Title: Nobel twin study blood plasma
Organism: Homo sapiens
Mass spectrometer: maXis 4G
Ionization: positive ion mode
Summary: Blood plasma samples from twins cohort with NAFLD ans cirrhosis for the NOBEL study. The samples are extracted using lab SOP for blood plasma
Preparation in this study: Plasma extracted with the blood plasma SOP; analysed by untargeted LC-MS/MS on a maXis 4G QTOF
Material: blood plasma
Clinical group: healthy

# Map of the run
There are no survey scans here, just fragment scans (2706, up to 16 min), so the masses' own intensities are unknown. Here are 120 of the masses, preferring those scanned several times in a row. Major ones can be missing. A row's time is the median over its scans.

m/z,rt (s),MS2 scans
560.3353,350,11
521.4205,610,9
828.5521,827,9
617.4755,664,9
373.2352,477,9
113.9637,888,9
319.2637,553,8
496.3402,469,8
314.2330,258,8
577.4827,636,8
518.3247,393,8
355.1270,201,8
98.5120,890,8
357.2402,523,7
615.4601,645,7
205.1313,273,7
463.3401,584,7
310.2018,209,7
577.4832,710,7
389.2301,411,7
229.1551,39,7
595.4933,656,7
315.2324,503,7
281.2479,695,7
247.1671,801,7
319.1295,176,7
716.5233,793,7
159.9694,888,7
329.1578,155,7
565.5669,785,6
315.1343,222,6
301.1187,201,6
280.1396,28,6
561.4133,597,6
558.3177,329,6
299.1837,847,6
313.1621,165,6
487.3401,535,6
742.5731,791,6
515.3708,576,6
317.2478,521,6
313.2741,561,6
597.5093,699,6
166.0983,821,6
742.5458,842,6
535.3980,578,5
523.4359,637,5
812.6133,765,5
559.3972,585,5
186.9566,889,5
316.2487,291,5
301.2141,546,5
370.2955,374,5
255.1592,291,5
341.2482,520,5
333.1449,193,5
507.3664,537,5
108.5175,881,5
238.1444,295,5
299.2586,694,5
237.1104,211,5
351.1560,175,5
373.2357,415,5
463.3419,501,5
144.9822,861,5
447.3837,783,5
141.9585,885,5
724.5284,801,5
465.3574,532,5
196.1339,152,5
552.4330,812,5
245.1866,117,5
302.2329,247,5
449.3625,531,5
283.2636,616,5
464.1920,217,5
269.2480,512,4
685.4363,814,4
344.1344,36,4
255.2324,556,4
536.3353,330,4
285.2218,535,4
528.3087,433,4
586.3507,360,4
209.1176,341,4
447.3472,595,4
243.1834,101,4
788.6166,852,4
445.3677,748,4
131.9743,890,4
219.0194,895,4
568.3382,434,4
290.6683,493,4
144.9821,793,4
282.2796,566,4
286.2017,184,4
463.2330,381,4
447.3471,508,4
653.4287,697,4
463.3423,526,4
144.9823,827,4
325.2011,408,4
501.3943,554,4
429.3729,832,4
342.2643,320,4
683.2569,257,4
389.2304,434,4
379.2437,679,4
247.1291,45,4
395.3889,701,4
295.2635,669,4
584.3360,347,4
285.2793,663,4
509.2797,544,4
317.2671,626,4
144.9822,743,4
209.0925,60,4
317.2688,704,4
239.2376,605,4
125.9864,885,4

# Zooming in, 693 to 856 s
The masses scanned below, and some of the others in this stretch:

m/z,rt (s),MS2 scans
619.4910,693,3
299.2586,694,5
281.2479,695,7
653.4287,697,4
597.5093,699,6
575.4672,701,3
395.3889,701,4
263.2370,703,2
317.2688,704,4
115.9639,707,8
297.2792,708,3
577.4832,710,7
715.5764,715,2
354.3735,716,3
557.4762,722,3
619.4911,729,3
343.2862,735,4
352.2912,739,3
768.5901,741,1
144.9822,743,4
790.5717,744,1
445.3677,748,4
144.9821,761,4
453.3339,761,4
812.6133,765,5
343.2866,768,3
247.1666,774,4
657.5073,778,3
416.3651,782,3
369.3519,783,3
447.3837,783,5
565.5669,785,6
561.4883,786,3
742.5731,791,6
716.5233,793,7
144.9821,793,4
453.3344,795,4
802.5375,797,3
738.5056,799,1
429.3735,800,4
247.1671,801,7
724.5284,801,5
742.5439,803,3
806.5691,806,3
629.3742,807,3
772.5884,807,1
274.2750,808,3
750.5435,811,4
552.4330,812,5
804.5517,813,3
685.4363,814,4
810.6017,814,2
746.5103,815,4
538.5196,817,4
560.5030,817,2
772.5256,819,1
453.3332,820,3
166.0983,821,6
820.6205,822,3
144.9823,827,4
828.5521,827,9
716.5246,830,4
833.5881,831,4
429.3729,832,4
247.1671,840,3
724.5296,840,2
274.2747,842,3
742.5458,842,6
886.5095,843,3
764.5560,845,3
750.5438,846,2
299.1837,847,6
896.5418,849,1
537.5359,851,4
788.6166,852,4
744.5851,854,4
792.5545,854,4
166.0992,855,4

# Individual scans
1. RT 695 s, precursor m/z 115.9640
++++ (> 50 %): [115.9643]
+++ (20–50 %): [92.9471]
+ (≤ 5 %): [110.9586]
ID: Likely inorganic or metal-containing ion. A better scan would help confirm this.

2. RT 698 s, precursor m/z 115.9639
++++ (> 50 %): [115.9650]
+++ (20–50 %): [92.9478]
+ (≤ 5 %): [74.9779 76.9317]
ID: Likely inorganic or metal-containing ion. A better scan would help confirm this.

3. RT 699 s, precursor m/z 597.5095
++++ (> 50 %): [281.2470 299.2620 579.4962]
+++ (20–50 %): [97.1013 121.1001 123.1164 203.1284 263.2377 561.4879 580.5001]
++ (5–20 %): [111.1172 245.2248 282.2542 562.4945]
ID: Ion formula probably C36H69O6+.

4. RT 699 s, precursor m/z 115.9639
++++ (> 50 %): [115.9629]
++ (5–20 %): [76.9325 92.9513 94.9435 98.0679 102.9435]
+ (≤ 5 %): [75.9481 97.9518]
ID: Likely inorganic or metal-containing ion.

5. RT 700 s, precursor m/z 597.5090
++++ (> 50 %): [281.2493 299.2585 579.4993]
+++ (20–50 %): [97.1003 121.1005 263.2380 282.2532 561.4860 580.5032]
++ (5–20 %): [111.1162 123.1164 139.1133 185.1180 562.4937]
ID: Ion formula probably C36H69O6+.
Annotated peaks:
- 579.4993 C36H67O5+ loss of H2O
- 562.4937 C36H66O4+•
- 561.4860 C36H65O4+ loss of 2 H2O
- 299.2585 C18H35O3+
- 263.2380 C18H31O+
- 185.1180 C10H17O3+
- 123.1164 C9H15+
- 121.1005 C9H13+
- 111.1162 C8H15+
- 97.1003 C7H13+

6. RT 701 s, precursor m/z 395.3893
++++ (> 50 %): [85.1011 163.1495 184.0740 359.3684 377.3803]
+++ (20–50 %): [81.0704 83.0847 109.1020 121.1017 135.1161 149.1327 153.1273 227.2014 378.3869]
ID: Precursor loses 2 H2O to 359.3684. Low-mass fragments fit 153.1273 C10H17O+, 149.1327 C11H17+, 121.1017 C9H13+, 85.1011 C6H13+, 81.0704 C6H9+. No confident formula. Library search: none.

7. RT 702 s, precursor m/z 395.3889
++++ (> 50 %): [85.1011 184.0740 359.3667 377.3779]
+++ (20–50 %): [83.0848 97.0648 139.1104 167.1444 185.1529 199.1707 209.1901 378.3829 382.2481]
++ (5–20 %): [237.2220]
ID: Precursor loses H2O to 377.3779, 2 H2O to 359.3667. Low-mass fragments fit 97.0648 C6H9O+, 85.1011 C6H13+. No confident formula. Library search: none.

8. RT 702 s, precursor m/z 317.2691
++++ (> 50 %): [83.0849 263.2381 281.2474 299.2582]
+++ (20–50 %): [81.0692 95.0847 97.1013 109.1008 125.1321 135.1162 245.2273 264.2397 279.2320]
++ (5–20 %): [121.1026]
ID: Ion C18H37O4+, likely [M+H]+ of C18H36O4; structure open.
Structure candidates for C18H36O4 [M+H]+, most likely first:
- 0.11 9,10-Dihydroxystearic acid, CCCCCCCCC(O)C(O)CCCCCCCC(=O)O
- 0.08 10,13-dihydroxyoctadecanoic acid, CCCCCC(O)CCC(O)CCCCCCCCC(=O)O
- 0.06 8,11-dihydroxyoctadecanoic acid, CCCCCCCC(O)CCC(O)CCCCCCC(=O)O
- 0.06 10,12-dihydroxyoctadecanoic acid, CCCCCCC(O)CC(O)CCCCCCCCC(=O)O
- 0.05 9,12-dihydroxy stearic acid, CCCCCCC(O)CCC(O)CCCCCCCC(=O)O
- 0.64 other
Annotated peaks:
- 299.2582 C18H35O3+ loss of H2O
- 281.2474 C18H33O2+ loss of 2 H2O
- 263.2381 C18H31O+ loss of 3 H2O
- 245.2273 C18H29+
- 135.1162 C10H15+
- 125.1321 C9H17+
- 109.1008 C8H13+
- 97.1013 C7H13+
- 95.0847 C7H11+
- 83.0849 C6H11+
- 81.0692 C6H9+

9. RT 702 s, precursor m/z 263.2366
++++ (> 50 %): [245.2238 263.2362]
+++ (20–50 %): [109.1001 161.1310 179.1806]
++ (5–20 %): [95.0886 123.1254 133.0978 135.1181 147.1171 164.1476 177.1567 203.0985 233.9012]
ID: Ion formula C18H31O+; adduct and structure open.

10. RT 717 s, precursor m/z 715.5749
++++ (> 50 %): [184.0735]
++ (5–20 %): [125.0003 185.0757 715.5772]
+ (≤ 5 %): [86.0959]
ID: Ion formula C40H80N2O6P+; adduct and structure open.
Annotated peaks:
- 715.5772 C40H80N2O6P+ (precursor)
- 184.0735 C5H15NO4P+
- 125.0003 C2H6O4P+

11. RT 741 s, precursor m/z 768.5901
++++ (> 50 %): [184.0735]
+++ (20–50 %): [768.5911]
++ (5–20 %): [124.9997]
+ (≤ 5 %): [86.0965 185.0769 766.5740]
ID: Lipid: PC O-36:4 (C44H82NO7P, [M+H]+). Only the total of carbons and double bonds is known.
Annotated peaks:
- 768.5911 C44H83NO7P+ (precursor)
- 184.0735 C5H15NO4P+
- 124.9997 C2H6O4P+

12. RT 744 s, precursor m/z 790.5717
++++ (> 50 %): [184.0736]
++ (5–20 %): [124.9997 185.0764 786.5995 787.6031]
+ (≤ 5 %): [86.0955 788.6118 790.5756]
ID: Appears at about the same time as scan 11, and the two masses fit one molecule, C44H82NO7P, as [M+H]+ there and [M+Na]+ here. The ion is then C44H82NNaO7P+.

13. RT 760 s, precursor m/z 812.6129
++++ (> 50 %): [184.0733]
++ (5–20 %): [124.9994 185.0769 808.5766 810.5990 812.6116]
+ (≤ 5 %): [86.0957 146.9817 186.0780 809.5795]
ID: Lipid PC 38:3 (C46H86NO8P, [M+H]+); chains and positions are not fixed.
Annotated peaks:
- 812.6116 C46H87NO8P+ (precursor)
- 184.0733 C5H15NO4P+
- 124.9994 C2H6O4P+

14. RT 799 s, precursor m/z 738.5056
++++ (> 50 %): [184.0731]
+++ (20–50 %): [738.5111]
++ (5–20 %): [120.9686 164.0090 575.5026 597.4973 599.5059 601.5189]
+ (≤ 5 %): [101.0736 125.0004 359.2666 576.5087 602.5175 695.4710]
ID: Ion formula C39H74NNaO8P+; adduct and structure open. Class: Glycerophospholipids. This ion alone may not settle the call.
Annotated peaks:
- 738.5111 C39H74NNaO8P+ (precursor)
- 601.5189 C37H70NaO4+
- 597.4973 C34H71NaO4P+
- 164.0090 C2H8NNaO4P+
- 120.9686 C2H2O4P+

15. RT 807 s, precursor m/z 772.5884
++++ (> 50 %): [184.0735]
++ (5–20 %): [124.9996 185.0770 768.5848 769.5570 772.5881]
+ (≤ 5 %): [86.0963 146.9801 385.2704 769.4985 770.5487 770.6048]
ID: Ion C43H83NO8P+, likely [M+H]+ of C43H82NO8P; structure open.
Annotated peaks:
- 772.5881 C43H83NO8P+ (precursor)
- 184.0735 C5H15NO4P+
- 124.9996 C2H6O4P+

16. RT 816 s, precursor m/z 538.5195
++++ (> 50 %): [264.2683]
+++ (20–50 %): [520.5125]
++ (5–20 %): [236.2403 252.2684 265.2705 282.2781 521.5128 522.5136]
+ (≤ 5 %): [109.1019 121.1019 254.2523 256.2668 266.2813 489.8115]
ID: ceramide; Cer 18:1;O2/16:0; C34H67NO3; [M+H]+.
Annotated peaks:
- 264.2683 C18H34N+
- 252.2684 C17H34N+

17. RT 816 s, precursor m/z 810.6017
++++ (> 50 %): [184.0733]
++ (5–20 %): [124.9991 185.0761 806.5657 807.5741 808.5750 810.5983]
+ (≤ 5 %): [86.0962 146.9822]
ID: Ion C46H85NO8P+, likely [M+H]+ of C46H84NO8P; structure open.
Annotated peaks:
- 810.5983 C46H85NO8P+ (precursor)
- 184.0733 C5H15NO4P+
- 124.9991 C2H6O4P+

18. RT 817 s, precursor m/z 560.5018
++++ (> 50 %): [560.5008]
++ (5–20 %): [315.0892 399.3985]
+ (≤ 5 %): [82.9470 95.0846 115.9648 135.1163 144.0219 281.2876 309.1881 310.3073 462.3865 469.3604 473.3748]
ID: Comes out with scan 16, and together they fit one molecule, C34H67NO3, as [M+H]+ there and [M+Na]+ here. So this ion is probably C34H67NNaO3+.

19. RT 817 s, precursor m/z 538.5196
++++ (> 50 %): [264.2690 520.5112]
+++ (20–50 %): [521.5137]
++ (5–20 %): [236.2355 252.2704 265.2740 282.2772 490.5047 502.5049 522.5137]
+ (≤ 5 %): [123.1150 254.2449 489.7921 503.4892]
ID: C34H67NO3, seen as [M+H]+: Cer 18:1;O2/16:0.
Annotated peaks:
- 520.5112 C34H66NO2+ loss of H2O
- 264.2690 C18H34N+

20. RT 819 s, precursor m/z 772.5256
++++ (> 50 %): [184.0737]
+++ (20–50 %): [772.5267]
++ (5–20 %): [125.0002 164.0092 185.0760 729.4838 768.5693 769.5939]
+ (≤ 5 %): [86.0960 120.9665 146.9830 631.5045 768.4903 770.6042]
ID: Ion formula C43H76NNaO7P+; adduct and structure open. This ion alone may not settle the call.
Annotated peaks:
- 772.5267 C43H76NNaO7P+ (precursor)
- 729.4838 C41H71NaO7P+ loss of C2H5N
- 164.0092 C2H8NNaO4P+

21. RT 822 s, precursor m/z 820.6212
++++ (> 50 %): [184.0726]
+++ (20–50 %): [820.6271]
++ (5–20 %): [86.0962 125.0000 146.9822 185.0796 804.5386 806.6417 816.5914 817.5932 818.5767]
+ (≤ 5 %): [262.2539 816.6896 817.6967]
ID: Lipid PC O-40:6 (C48H86NO7P, [M+H]+); chains and positions are not fixed.
Annotated peaks:
- 820.6271 C48H87NO7P+ (precursor)
- 262.2539 C18H32N+
- 184.0726 C5H15NO4P+
- 125.0000 C2H6O4P+
- 86.0962 C5H12N+

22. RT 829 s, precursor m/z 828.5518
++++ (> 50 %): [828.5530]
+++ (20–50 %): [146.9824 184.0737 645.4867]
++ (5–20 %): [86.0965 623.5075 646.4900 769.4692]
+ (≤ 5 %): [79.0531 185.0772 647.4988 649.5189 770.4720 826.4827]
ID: Ion formula C46H80NNaO8P+; adduct and structure open.
Annotated peaks:
- 828.5530 C46H80NNaO8P+ (precursor)
- 770.4720 C42H70NNaO8P+ loss of C4H10
- 146.9824 C2H5NaO4P+
- 86.0965 C5H12N+

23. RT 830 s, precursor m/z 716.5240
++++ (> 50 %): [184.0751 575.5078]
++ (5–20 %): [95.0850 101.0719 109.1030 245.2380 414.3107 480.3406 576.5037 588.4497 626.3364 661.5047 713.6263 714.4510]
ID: Ion formula C39H75NO8P+; adduct and structure open.
Annotated peaks:
- 184.0751 C12H10NO+
- 95.0850 C7H11+

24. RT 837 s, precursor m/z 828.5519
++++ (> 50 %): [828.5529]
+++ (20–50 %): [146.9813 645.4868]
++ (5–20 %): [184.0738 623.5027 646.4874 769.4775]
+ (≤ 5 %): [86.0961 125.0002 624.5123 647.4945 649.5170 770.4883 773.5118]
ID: Ion formula C46H80NNaO8P+; adduct and structure open.
Annotated peaks:
- 828.5529 C46H80NNaO8P+ (precursor)
- 770.4883 C43H72NaO8P+•
- 769.4775 C43H71NaO8P+ loss of C3H9N
- 146.9813 C2H5NaO4P+
- 86.0961 C5H12N+

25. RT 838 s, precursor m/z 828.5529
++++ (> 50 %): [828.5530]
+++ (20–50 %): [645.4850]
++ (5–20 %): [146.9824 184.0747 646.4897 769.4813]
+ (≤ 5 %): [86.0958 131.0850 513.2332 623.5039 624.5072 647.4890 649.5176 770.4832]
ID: Ion formula C46H80NNaO8P+; adduct and structure open.
Annotated peaks:
- 828.5530 C46H80NNaO8P+ (precursor)
- 769.4813 C43H71NaO8P+ loss of C3H9N
- 624.5072 C35H72NNaO4P+
- 146.9824 C2H5NaO4P+
- 131.0850 C10H11+
- 86.0958 C5H12N+

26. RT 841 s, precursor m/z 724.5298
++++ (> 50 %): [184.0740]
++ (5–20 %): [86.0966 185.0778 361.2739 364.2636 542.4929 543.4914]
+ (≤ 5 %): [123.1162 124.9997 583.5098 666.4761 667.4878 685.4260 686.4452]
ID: Ion formula C41H75NO7P+; adduct and structure open. Class: Glycerophospholipids.
Annotated peaks:
- 542.4929 C36H64NO2+
- 364.2636 C25H34NO+
- 361.2739 C23H37O3+
- 184.0740 C5H15NO4P+
- 124.9997 C2H6O4P+
- 86.0966 C5H12N+

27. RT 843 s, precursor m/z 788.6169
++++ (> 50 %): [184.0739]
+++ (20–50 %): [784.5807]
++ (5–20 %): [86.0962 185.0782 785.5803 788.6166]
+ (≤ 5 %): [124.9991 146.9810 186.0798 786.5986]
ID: Ion C44H87NO8P+, likely [M+H]+ of C44H86NO8P; structure open.
Annotated peaks:
- 788.6166 C44H87NO8P+ (precursor)
- 184.0739 C5H15NO4P+
- 124.9991 C2H6O4P+
- 86.0962 C5H12N+

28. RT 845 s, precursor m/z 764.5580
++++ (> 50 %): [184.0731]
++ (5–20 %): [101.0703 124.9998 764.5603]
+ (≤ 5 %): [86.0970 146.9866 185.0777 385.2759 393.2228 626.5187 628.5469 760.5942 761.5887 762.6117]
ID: Lipid PC O-36:6 (C44H78NO7P, [M+H]+); chains and positions are not fixed.
Annotated peaks:
- 764.5603 C44H79NO7P+ (precursor)
- 184.0731 C5H15NO4P+
- 124.9998 C2H6O4P+
- 86.0970 C5H12N+

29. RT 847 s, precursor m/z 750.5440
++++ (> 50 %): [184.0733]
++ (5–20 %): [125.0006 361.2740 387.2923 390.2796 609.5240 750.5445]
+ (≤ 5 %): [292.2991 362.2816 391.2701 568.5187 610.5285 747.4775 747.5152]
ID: Ion formula C43H77NO7P+; adduct and structure open.
Annotated peaks:
- 609.5240 C41H69O3+
- 390.2796 C27H36NO+
- 362.2816 C19H41NO3P+
- 361.2740 C23H37O3+
- 184.0733 C5H15NO4P+
- 125.0006 C2H6O4P+

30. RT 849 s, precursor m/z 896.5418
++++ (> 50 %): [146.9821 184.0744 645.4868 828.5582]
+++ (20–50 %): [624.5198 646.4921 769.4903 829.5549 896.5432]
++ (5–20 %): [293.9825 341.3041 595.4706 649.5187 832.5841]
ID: No confident formula. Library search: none.

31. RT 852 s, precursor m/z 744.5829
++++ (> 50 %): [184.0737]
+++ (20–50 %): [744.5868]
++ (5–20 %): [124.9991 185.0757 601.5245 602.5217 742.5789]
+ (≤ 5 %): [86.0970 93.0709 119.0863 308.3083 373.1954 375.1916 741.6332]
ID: A weak lead: PC O-34:3, C42H80NO7P, [M+H]+. The selected precursor is its M+2 isotope peak.

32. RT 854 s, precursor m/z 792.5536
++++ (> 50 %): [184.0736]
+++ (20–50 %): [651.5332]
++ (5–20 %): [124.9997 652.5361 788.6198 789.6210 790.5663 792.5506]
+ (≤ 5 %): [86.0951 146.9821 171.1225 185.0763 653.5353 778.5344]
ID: Ion formula C45H79NO8P+; adduct and structure open. Class: Glycerophospholipids.
Annotated peaks:
- 792.5506 C45H79NO8P+ (precursor)
- 184.0736 C5H15NO4P+
- 124.9997 C2H6O4P+

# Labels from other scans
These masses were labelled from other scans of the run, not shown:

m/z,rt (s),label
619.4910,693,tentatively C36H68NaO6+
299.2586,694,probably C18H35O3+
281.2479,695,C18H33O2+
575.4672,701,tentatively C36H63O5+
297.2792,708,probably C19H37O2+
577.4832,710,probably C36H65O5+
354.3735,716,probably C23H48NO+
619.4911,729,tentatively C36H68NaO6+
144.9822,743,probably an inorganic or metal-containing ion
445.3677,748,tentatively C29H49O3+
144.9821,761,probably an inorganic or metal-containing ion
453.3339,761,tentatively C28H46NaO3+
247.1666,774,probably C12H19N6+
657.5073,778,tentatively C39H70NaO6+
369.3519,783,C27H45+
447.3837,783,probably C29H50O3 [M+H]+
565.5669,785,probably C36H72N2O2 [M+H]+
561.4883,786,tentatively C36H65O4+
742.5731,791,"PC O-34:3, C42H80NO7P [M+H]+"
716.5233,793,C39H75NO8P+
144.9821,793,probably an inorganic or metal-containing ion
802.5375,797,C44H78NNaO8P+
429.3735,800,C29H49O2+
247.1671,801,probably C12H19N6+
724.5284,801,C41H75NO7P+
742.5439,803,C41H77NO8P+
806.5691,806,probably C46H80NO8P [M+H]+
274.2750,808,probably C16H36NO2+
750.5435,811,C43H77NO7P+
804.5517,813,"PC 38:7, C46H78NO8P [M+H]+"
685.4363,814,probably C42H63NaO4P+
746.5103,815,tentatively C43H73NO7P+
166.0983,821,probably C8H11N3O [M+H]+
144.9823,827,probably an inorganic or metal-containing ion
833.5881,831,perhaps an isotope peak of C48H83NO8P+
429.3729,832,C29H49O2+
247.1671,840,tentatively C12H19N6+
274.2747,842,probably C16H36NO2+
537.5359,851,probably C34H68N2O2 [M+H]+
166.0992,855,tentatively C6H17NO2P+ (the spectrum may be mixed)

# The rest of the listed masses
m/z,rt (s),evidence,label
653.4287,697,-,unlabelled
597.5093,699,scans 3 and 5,tentatively C36H69O6+
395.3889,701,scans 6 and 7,unlabelled
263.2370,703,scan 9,probably C18H31O+
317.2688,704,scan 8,probably C18H36O4 [M+H]+
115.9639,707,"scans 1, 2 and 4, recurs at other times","probably an inorganic or metal-containing ion (perhaps background, or a peak's tail)"
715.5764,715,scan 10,C40H80N2O6P+
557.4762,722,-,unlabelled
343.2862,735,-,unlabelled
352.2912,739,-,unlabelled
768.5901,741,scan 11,"PC O-36:4, C44H82NO7P [M+H]+"
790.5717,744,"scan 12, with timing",probably [M+Na]+ of the molecule that gives 768.5901 (PC O-36:4)
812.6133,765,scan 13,"PC 38:3, C46H86NO8P [M+H]+"
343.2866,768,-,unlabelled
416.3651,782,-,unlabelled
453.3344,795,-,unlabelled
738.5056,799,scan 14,probably C39H74NNaO8P+
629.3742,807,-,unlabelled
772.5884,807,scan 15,probably C43H82NO8P [M+H]+
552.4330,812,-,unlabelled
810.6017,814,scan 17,probably C46H84NO8P [M+H]+
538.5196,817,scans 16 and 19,"Cer 18:1;O2/16:0, C34H67NO3 [M+H]+"
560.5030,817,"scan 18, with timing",probably [M+Na]+ of the molecule that gives 538.5196 (Cer 18:1;O2/16:0)
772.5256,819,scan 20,probably C43H76NNaO7P+
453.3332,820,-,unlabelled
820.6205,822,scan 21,"PC O-40:6, C48H86NO7P [M+H]+"
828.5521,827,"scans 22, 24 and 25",C46H80NNaO8P+
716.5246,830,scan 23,C39H75NO8P+
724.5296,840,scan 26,C41H75NO7P+
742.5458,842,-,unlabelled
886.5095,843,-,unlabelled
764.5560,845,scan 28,"PC O-36:6, C44H78NO7P [M+H]+"
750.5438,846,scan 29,C43H77NO7P+
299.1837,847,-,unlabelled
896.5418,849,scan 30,unlabelled
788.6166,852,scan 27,probably C44H86NO8P [M+H]+
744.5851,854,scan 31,perhaps an isotope peak of C42H81NO7P+
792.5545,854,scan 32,C45H79NO8P+

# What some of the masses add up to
- At 741 s, 2 masses probably come from one molecule, PC O-36:4 (C44H82NO7P): 768.5901 [M+H]+ and 790.5717 [M+Na]+.
- At 817 s, 2 masses probably come from one molecule, Cer 18:1;O2/16:0 (C34H67NO3): 538.5196 [M+H]+ and 560.5030 [M+Na]+.